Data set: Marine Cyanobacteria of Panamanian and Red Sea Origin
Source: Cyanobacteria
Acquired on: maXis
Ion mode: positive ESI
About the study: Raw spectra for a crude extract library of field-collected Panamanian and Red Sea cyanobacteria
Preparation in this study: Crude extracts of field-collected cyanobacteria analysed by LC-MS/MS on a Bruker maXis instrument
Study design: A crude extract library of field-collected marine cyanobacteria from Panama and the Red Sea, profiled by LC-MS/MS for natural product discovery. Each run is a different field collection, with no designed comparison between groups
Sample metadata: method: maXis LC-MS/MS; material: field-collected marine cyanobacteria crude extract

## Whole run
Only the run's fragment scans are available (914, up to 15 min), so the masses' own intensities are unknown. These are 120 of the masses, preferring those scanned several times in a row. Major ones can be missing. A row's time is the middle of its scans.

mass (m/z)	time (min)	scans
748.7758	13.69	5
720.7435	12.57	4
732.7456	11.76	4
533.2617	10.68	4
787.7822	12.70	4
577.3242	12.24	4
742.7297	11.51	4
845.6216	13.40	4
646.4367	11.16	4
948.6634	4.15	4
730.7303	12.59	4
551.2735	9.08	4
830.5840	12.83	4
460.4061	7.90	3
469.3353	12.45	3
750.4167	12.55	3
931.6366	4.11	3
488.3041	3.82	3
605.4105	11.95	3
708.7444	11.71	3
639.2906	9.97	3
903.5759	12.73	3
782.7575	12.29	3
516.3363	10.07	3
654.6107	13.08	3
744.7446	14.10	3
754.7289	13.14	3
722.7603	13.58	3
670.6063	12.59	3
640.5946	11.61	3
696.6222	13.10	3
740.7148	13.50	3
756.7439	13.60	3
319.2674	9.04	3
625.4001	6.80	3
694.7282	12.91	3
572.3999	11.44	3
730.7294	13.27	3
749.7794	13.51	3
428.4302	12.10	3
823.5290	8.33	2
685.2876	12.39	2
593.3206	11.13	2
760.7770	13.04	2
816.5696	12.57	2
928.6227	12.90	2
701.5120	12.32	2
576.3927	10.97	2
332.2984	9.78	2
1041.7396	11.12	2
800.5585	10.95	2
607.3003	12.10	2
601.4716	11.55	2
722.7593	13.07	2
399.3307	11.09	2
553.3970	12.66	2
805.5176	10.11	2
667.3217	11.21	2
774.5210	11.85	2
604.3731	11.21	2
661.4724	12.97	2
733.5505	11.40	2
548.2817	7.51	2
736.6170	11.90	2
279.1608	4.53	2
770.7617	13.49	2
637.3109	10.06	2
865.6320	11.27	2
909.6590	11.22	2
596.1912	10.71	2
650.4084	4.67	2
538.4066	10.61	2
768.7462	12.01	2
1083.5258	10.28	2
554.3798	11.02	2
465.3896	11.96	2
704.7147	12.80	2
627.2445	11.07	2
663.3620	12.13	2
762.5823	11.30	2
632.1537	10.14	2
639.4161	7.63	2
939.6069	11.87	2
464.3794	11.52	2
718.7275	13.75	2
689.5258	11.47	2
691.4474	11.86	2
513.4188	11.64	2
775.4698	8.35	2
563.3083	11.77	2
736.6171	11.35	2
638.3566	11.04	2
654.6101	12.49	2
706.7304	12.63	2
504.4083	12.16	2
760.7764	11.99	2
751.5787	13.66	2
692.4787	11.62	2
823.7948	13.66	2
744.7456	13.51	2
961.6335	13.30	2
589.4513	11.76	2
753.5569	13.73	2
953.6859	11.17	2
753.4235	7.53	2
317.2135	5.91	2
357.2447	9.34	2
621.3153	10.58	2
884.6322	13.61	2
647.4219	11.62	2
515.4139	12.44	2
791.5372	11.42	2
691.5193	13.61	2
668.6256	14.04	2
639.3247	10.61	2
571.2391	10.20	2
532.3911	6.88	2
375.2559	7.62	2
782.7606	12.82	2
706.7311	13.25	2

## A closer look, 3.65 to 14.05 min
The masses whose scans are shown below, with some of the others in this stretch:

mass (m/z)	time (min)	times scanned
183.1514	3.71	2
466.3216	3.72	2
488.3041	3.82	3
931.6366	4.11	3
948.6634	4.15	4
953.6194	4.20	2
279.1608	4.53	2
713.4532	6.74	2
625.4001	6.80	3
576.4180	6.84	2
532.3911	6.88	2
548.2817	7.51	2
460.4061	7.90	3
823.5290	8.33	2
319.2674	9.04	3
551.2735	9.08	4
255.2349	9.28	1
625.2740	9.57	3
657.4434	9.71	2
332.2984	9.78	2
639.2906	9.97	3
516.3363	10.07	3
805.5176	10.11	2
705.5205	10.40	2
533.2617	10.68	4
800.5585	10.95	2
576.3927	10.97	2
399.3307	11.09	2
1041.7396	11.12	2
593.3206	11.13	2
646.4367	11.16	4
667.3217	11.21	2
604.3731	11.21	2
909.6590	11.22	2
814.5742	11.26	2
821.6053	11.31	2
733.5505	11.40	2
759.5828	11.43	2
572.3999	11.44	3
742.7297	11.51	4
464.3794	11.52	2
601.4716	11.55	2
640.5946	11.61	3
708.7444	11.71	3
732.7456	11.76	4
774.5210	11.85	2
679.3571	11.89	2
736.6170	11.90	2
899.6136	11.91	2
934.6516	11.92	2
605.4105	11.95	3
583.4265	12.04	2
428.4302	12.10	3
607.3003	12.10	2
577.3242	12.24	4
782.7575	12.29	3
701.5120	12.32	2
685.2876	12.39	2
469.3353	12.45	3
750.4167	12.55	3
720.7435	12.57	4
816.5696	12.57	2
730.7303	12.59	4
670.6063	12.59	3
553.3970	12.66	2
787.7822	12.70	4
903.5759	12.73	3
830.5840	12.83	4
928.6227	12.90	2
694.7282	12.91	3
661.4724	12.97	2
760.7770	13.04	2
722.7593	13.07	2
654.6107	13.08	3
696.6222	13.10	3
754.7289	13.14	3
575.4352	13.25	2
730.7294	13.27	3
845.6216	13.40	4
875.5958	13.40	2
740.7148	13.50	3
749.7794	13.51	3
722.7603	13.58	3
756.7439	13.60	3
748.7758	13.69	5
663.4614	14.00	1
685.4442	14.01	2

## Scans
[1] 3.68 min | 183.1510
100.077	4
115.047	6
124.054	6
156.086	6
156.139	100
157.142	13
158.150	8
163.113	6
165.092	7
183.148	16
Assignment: Tentative composition C10H19N2O+. This scan alone may not settle the call.
Assigned peaks:
  100.077 C5H10NO+
  156.139 C9H18NO+
  183.148 precursor

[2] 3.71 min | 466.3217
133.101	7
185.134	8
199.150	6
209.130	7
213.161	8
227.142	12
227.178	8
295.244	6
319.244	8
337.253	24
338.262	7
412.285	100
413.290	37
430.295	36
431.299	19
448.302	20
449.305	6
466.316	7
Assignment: Likely glycocholic acid, CC(CCC(=O)NCC(=O)O)C1CCC2C3C(O)CC4CC(O)CCC4(C)C3CC(O)C12C (C26H43NO6, [M+H]+). Likely class: Steroids and steroid derivatives.
Possible structures for C26H43NO6 [M+H]+ (probability):
  glycocholic acid, CC(CCC(=O)NCC(=O)O)C1CCC2C3C(O)CC4CC(O)CCC4(C)C3CC(O)C12C: 0.88
  other: 0.12
Assigned peaks:
  133.101 C10H13+
  185.134 C14H17+
  199.150 C15H19+
  209.130 C16H17+
  213.161 C16H21+
  227.142 C16H19O+
  227.178 C17H23+
  319.244 C24H31+
  337.253 C24H33O+
  412.285 C26H38NO3+
  430.295 C26H40NO4+
  448.302 C26H42NO5+
  466.316 precursor

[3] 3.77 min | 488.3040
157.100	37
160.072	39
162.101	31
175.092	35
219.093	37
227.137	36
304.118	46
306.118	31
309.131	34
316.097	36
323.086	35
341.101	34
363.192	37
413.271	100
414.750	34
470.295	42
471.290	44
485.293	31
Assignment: Tentative composition C26H43NNaO6+. This scan alone may not settle the call.

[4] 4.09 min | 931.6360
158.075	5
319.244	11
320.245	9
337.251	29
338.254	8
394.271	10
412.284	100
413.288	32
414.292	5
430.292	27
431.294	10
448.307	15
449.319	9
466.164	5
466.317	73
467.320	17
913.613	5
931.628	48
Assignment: Composition C52H87N2O12+; not identified further.
Assigned peaks:
  319.244 C24H31+
  320.245 C16H34NO5+
  412.284 C26H38NO3+
  448.307 C26H42NO5+
  466.317 C26H44NO6+
  913.613 C52H85N2O11+
  931.628 precursor

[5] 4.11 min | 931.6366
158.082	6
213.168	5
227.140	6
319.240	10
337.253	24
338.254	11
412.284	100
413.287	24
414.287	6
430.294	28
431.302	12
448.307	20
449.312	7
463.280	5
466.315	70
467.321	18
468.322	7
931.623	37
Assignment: Composition C52H87N2O12+; not identified further. Likely class: Steroids and steroid derivatives.
Assigned peaks:
  158.082 C7H12NO3+
  227.140 C11H19N2O3+
  337.253 C24H33O+
  412.284 C26H38NO3+
  430.294 C26H40NO4+
  448.307 C26H42NO5+
  931.623 precursor

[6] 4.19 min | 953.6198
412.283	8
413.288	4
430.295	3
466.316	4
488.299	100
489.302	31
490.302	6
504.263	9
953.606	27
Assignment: Composition C52H86N2NaO12+; not identified further.

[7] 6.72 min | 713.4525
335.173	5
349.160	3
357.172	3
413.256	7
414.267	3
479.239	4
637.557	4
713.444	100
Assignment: C36H66NaO12+; most likely C36H66O12 as [M+Na]+. No structure assigned. Another ion of the same compound would help confirm this.

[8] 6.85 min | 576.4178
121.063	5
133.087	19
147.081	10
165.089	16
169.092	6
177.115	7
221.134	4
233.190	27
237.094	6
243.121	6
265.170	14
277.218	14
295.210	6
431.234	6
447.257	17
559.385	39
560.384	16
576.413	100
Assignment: Composition C30H58NO9+; not identified further.
Assigned peaks:
  121.063 C8H9O+
  133.087 C6H13O3+
  147.081 C10H11O+
  165.089 C10H13O2+
  221.134 C17H17+
  233.190 C16H25O+
  237.094 C16H13O2+
  243.121 C12H19O5+
  277.218 C18H29O2+
  295.210 C14H31O6+
  447.257 C22H39O9+
  559.385 C30H55O9+
  560.384 C29H54NO9+
  576.413 precursor

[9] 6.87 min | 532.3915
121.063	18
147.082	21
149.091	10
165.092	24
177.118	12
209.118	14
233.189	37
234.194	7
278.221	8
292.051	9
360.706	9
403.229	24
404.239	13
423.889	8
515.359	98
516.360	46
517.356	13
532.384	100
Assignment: Likely CC(C)(C)CC(C)(C)c1ccc(OCCOCCOCCOCCOCCOCCOCCO)cc1 (C28H50O8, [M+NH4]+).
Possible structures for C28H50O8 [M+NH4]+ (probability):
  CC(C)(C)CC(C)(C)c1ccc(OCCOCCOCCOCCOCCOCCOCCO)cc1: 0.73
  CCCCCC(C)(C)c1ccc(OCCOCCOCCOCCOCCOCCOCCO)cc1: 0.04
  other: 0.23
Assigned peaks:
  121.063 C8H9O+
  147.082 C10H11O+
  165.092 C10H13O2+
  209.118 C12H17O3+
  233.189 C16H25O+
  403.229 C20H35O8+
  515.359 C28H51O8+
  532.384 precursor

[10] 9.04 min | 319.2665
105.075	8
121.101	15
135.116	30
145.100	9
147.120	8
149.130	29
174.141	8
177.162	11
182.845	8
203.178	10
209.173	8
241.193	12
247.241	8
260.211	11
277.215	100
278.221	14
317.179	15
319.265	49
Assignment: Composition C21H35O2+; not identified further. This scan alone may not settle the call.
Assigned peaks:
  121.101 C9H13+
  135.116 C10H15+
  145.100 C11H13+
  203.178 C15H23+
  241.193 C18H25+
  247.241 C18H31+
  277.215 C18H29O2+
  319.265 precursor

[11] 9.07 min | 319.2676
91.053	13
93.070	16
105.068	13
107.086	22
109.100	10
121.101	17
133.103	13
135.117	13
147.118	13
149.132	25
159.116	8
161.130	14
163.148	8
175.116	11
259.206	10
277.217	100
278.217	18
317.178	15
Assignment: Composition C21H35O2+; not identified further.
Assigned peaks:
  91.053 C7H7+
  93.070 C7H9+
  107.086 C8H11+
  109.100 C8H13+
  121.101 C9H13+
  133.103 C10H13+
  135.117 C10H15+
  147.118 C11H15+
  149.132 C11H17+
  159.116 C12H15+
  163.148 C12H19+
  259.206 C18H27O+
  277.217 C18H29O2+

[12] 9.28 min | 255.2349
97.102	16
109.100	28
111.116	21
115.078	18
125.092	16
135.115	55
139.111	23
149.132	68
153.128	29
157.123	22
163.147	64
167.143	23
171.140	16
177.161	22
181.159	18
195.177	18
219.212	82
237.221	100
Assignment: Tentative composition C16H31O2+.
Assigned peaks:
  97.102 C7H13+
  109.100 C8H13+
  111.116 C8H15+
  135.115 C10H15+
  139.111 C9H15O+
  153.128 C10H17O+
  157.123 C9H17O2+
  167.143 C11H19O+
  181.159 C12H21O+
  219.212 C16H27+
  237.221 C16H29O+

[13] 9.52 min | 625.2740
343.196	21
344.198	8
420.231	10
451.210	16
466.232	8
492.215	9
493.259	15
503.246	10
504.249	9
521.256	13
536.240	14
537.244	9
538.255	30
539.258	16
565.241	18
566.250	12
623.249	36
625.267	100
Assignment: C35H37N4O7+; most likely C35H36N4O7 as [M+H]+. No structure assigned. Likely class: Tetrapyrroles and derivatives.
Assigned peaks:
  539.258 C33H35N2O5+
  565.241 C33H33N4O5+
  625.267 precursor

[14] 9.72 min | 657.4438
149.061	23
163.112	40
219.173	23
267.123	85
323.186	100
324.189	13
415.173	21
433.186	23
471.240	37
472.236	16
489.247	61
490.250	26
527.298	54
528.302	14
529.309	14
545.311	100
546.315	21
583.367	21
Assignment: Tentatively CC(C)(C)c1cc(CCC(=O)OCC(CO)(CO)COC(=O)CCc2cc(C(C)(C)C)c(O)c(C(C)(C)C)c2)cc(C(C)(C)C)c1O (C39H60O8, [M+H]+). This scan alone may not settle the call.
Possible structures for C39H60O8 [M+H]+ (probability):
  CC(C)(C)c1cc(CCC(=O)OCC(CO)(CO)COC(=O)CCc2cc(C(C)(C)C)c(O)c(C(C)(C)C)c2)cc(C(C)(C)C)c1O: 0.53
  CC(C)(C)c1cc(CCC(=O)OCC(C)(COC(=O)CCc2cc(C(C)(C)C)c(O)c(C(C)(C)C)c2)C(O)O)cc(C(C)(C)C)c1O: 0.03
  other: 0.44
Assigned peaks:
  149.061 C9H9O2+
  163.112 C11H15O+
  219.173 C15H23O+
  267.123 C14H19O5+
  323.186 C18H27O5+
  415.173 C23H27O7+
  433.186 C23H29O8+
  471.240 C27H35O7+
  489.247 C27H37O8+
  527.298 C31H43O7+
  545.311 C31H45O8+
  583.367 C35H51O7+

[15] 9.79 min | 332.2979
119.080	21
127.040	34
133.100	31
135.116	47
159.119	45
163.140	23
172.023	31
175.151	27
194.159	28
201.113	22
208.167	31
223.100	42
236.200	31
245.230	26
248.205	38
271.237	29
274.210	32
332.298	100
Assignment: Tentative composition C22H38NO+. This scan alone may not settle the call. Some main peaks are unassigned, so the spectrum may be mixed.

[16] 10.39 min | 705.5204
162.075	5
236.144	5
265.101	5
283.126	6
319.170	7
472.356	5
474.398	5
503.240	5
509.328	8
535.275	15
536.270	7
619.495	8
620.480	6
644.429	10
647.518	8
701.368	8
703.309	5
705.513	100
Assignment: Tentative composition C36H74NaO11+. Another ion of the same compound would help confirm this.

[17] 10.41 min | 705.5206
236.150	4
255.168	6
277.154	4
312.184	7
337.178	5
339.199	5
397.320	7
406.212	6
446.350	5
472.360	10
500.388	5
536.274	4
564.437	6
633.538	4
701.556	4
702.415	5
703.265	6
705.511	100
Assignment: Tentative composition C36H74NaO11+. Another ion of the same compound would help confirm this.

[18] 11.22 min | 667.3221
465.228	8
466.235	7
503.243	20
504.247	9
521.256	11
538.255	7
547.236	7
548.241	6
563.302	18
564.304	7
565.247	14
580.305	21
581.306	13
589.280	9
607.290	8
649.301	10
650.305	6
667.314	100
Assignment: Tentative composition C38H43N4O7+.
Possible structures for C38H42N4O7 [M+H]+ (probability):
  CCCOC(=O)CCC1C2=NC(=CC3=NC(=CC4=NC(=CC5=NC6=C2C(O)(C(=O)OC)OC(=O)C6=C5C)C(CC)=C4C)C(CC)=C3C)C1C (in silico): 0.10
  other: 0.90
Assigned peaks:
  521.256 C32H33N4O3+
  547.236 C33H31N4O4+
  565.247 C33H33N4O5+
  589.280 C36H37N4O4+
  607.290 C36H39N4O5+
  649.301 C38H41N4O6+
  667.314 precursor

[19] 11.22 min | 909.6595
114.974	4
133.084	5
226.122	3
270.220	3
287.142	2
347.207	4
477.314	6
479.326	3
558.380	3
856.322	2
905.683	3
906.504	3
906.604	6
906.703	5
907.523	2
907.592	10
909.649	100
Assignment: Tentative composition C52H93O12+. Another ion of the same compound would help confirm this.

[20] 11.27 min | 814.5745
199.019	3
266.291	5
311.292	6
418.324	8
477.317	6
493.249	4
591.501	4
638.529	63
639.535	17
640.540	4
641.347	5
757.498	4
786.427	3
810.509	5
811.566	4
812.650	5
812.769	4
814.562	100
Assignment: Tentative composition C44H80NO12+. Another ion of the same compound would help confirm this.
Assigned peaks:
  311.292 C20H39O2+
  477.317 C28H45O6+
  591.501 C37H67O5+
  814.562 precursor

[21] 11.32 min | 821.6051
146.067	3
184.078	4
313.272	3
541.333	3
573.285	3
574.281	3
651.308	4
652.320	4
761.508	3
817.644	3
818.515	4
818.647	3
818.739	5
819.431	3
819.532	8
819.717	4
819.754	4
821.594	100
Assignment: Tentative composition C46H87NaO8P+. Another ion of the same compound would help confirm this.

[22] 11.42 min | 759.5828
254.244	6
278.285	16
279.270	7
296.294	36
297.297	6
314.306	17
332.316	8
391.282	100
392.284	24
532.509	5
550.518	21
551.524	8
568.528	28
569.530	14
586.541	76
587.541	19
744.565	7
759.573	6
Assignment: Tentative composition C44H80NaO8+. This scan alone may not settle the call.
Assigned peaks:
  279.270 C19H35O+
  759.573 precursor

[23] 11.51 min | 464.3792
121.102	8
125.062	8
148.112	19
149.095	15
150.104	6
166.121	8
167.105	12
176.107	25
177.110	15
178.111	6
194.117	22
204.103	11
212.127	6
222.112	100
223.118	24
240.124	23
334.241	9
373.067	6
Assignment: Composition C28H50NO4+; not identified further.
Assigned peaks:
  121.102 C9H13+
  148.112 C10H14N+
  149.095 C10H13O+
  166.121 C10H16NO+
  167.105 C10H15O2+
  176.107 C11H14NO+
  194.117 C11H16NO2+
  204.103 C12H14NO2+
  212.127 C11H18NO3+
  222.112 C12H16NO3+
  240.124 C12H18NO4+
  334.241 C20H32NO3+

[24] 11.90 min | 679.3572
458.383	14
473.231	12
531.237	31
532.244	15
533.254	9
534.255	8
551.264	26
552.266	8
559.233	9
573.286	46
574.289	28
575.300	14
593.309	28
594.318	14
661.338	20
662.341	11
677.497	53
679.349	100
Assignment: C40H47N4O6+; most likely C40H46N4O6 as [M+H]+. No structure assigned. Likely class: Tetrapyrroles and derivatives.
Assigned peaks:
  573.286 C36H37N4O3+
  575.300 C36H39N4O3+
  593.309 C36H41N4O4+
  661.338 C40H45N4O5+
  679.349 precursor

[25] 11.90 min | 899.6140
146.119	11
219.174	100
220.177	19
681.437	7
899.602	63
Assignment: Tentative composition C56H83O9+.
Possible structures for C56H84O10 [M+H-H2O]+ (probability):
  CC(C)(C)c1cc(CCC(=O)OCC(CO)(COC(=O)CCc2cc(C(C)(C)C)c(O)c(C(C)(C)C)c2)COC(=O)CCc2cc(C(C)(C)C)c(O)c(C(C)(C)C)c2)cc(C(C)(C)C)c1O: 0.32
  other: 0.68
Assigned peaks:
  219.174 C15H23O+
  681.437 C41H61O8+
  899.602 precursor

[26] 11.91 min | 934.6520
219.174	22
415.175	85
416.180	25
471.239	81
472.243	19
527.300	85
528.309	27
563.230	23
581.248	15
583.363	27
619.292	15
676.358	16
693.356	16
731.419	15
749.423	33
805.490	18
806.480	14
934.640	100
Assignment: Tentative composition C56H88NO10+.
Assigned peaks:
  219.174 C15H23O+
  415.175 C23H27O7+
  471.239 C27H35O7+
  527.300 C31H43O7+
  528.309 C34H42NO4+
  583.363 C35H51O7+
  693.356 C40H53O10+
  749.423 C44H61O10+
  805.490 C48H69O10+
  806.480 C47H68NO10+
  934.640 precursor

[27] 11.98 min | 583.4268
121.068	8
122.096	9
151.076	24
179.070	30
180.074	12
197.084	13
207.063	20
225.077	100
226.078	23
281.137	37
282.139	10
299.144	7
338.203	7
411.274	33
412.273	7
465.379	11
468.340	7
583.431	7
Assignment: Tentative composition C33H59O8+. Another ion of the same compound would help confirm this.
Assigned peaks:
  151.076 C9H11O2+
  179.070 C10H11O3+
  207.063 C11H11O4+
  225.077 C11H13O5+
  281.137 C15H21O5+
  411.274 C23H39O6+
  465.379 C25H53O7+

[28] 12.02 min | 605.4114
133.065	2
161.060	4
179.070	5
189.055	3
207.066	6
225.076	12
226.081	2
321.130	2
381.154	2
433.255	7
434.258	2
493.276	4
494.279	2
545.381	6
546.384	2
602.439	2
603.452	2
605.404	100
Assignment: Tentative composition C33H58NaO8+.
Assigned peaks:
  133.065 C9H9O+
  161.060 C10H9O2+
  189.055 C11H9O3+
  207.066 C11H11O4+
  381.154 C17H26NaO8+
  433.255 C23H38NaO6+
  493.276 C25H42NaO8+
  545.381 C31H54NaO6+
  605.404 precursor

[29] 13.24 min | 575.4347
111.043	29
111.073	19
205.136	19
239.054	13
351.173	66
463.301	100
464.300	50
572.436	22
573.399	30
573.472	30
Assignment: Tentative composition C33H60NaO6+. This scan alone may not settle the call.

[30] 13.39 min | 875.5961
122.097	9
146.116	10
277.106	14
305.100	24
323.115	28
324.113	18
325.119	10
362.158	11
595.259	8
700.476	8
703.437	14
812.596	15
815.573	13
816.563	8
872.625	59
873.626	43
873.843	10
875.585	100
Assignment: Tentative composition C48H84NaO12+.
Assigned peaks:
  323.115 C16H19O7+
  703.437 C38H64NaO10+
  875.585 precursor

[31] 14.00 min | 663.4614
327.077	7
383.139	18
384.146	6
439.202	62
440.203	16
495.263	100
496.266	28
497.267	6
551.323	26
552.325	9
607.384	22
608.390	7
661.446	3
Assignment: Likely Tris(2,4-di-tert-butylphenyl)phosphate, CC(C)(C)c1ccc(OP(=O)(Oc2ccc(C(C)(C)C)cc2C(C)(C)C)Oc2ccc(C(C)(C)C)cc2C(C)(C)C)c(C(C)(C)C)c1 (C42H63O4P, [M+H]+).
Possible structures for C42H63O4P [M+H]+ (probability):
  Tris(2,4-di-tert-butylphenyl)phosphate, CC(C)(C)c1ccc(OP(=O)(Oc2ccc(C(C)(C)C)cc2C(C)(C)C)Oc2ccc(C(C)(C)C)cc2C(C)(C)C)c(C(C)(C)C)c1: 0.83
  other: 0.17
Assigned peaks:
  383.139 C22H24O4P+
  439.202 C26H32O4P+
  495.263 C30H40O4P+
  551.323 C34H48O4P+

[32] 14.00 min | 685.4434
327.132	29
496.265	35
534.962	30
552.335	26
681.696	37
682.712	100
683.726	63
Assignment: Appears at about the same time as scan 31, and the two masses fit one molecule, C42H63O4P, as [M+H]+ there and [M+Na]+ here. So this ion is probably C42H63NaO4P+.

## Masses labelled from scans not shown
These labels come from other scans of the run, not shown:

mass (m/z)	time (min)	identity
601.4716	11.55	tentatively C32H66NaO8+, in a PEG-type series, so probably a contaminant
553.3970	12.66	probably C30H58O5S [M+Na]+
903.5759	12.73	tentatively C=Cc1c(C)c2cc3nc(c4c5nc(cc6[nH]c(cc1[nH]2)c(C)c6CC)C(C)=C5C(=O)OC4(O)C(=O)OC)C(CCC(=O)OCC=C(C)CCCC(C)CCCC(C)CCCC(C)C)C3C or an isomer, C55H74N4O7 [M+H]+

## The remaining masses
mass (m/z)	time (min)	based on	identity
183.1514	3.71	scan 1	tentatively C10H19N2O+
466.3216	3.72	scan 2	likely glycocholic acid, C26H43NO6 [M+H]+
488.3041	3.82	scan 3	tentatively C26H43NNaO6+
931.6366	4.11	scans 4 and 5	C52H87N2O12+
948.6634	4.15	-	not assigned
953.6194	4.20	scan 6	C52H86N2NaO12+
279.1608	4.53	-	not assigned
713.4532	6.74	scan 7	probably C36H66O12 [M+Na]+
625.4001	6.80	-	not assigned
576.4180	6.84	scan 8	C30H58NO9+
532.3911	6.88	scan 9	likely CC(C)(C)CC(C)(C)c1ccc(OCCOCCOCCOCCOCCOCCOCCO)cc1, C28H50O8 [M+NH4]+, usually a lab contaminant
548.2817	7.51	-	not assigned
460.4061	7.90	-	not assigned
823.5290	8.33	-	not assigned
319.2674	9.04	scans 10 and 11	probably C21H35O2+
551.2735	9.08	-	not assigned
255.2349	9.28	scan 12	tentatively C16H31O2+
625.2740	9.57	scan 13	probably C35H36N4O7 [M+H]+
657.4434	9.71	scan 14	tentatively CC(C)(C)c1cc(CCC(=O)OCC(CO)(CO)COC(=O)CCc2cc(C(C)(C)C)c(O)c(C(C)(C)C)c2)cc(C(C)(C)C)c1O, C39H60O8 [M+H]+, usually a lab contaminant
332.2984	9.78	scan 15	tentatively C22H38NO+ (the spectrum may be mixed)
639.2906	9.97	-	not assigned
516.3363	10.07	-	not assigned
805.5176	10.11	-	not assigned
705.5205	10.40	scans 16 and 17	tentatively C36H74NaO11+, in a PEG-type series, so probably a contaminant
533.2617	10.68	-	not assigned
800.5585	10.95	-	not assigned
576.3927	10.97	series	likely a PEG-type polymer or detergent, in a series 44.026 Da apart in neutral mass
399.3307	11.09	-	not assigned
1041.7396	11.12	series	likely a PEG-type polymer or detergent, in a series 44.026 Da apart in neutral mass
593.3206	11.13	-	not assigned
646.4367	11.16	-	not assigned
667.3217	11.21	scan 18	tentatively C38H43N4O7+
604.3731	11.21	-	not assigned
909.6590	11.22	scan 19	tentatively C52H93O12+, in a PEG-type series, so probably a contaminant
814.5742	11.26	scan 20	tentatively C44H80NO12+
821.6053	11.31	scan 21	tentatively C46H87NaO8P+, in a PEG-type series, so probably a contaminant
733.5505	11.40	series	likely a PEG-type polymer or detergent, in a series 44.026 Da apart in neutral mass
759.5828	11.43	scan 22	tentatively C44H80NaO8+
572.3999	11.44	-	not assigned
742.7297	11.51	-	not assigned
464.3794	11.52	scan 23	C28H50NO4+
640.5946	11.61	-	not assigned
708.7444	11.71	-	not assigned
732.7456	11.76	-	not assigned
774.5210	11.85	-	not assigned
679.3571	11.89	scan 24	probably C40H46N4O6 [M+H]+
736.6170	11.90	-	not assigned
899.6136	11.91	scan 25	tentatively C56H83O9+
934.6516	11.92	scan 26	tentatively C56H88NO10+
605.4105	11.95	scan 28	tentatively C33H58NaO8+
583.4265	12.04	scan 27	tentatively C33H59O8+
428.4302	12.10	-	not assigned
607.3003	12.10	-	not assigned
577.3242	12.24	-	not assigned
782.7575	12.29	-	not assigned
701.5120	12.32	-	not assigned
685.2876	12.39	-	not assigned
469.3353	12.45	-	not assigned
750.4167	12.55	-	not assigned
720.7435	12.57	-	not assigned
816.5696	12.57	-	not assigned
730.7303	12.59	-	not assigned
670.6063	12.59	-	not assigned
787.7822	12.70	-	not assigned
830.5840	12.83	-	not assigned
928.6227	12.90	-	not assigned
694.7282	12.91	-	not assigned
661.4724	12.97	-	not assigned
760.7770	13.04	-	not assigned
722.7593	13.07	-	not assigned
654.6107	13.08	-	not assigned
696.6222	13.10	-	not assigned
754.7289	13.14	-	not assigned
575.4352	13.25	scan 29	tentatively C33H60NaO6+
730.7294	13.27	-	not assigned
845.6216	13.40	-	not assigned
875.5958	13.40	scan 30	tentatively C48H84NaO12+
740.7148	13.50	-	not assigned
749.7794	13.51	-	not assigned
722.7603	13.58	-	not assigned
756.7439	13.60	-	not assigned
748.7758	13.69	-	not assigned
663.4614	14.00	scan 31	likely Tris(2,4-di-tert-butylphenyl)phosphate, C42H63O4P [M+H]+, usually a lab contaminant
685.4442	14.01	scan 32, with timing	probably [M+Na]+ of the molecule that gives 663.4614 (likely Tris(2,4-di-tert-butylphenyl)phosphate), usually a lab contaminant

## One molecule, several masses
- At 14.00 min, 2 masses probably come from one molecule, likely Tris(2,4-di-tert-butylphenyl)phosphate (C42H63O4P), usually a lab contaminant: 663.4614 [M+H]+ and 685.4442 [M+Na]+.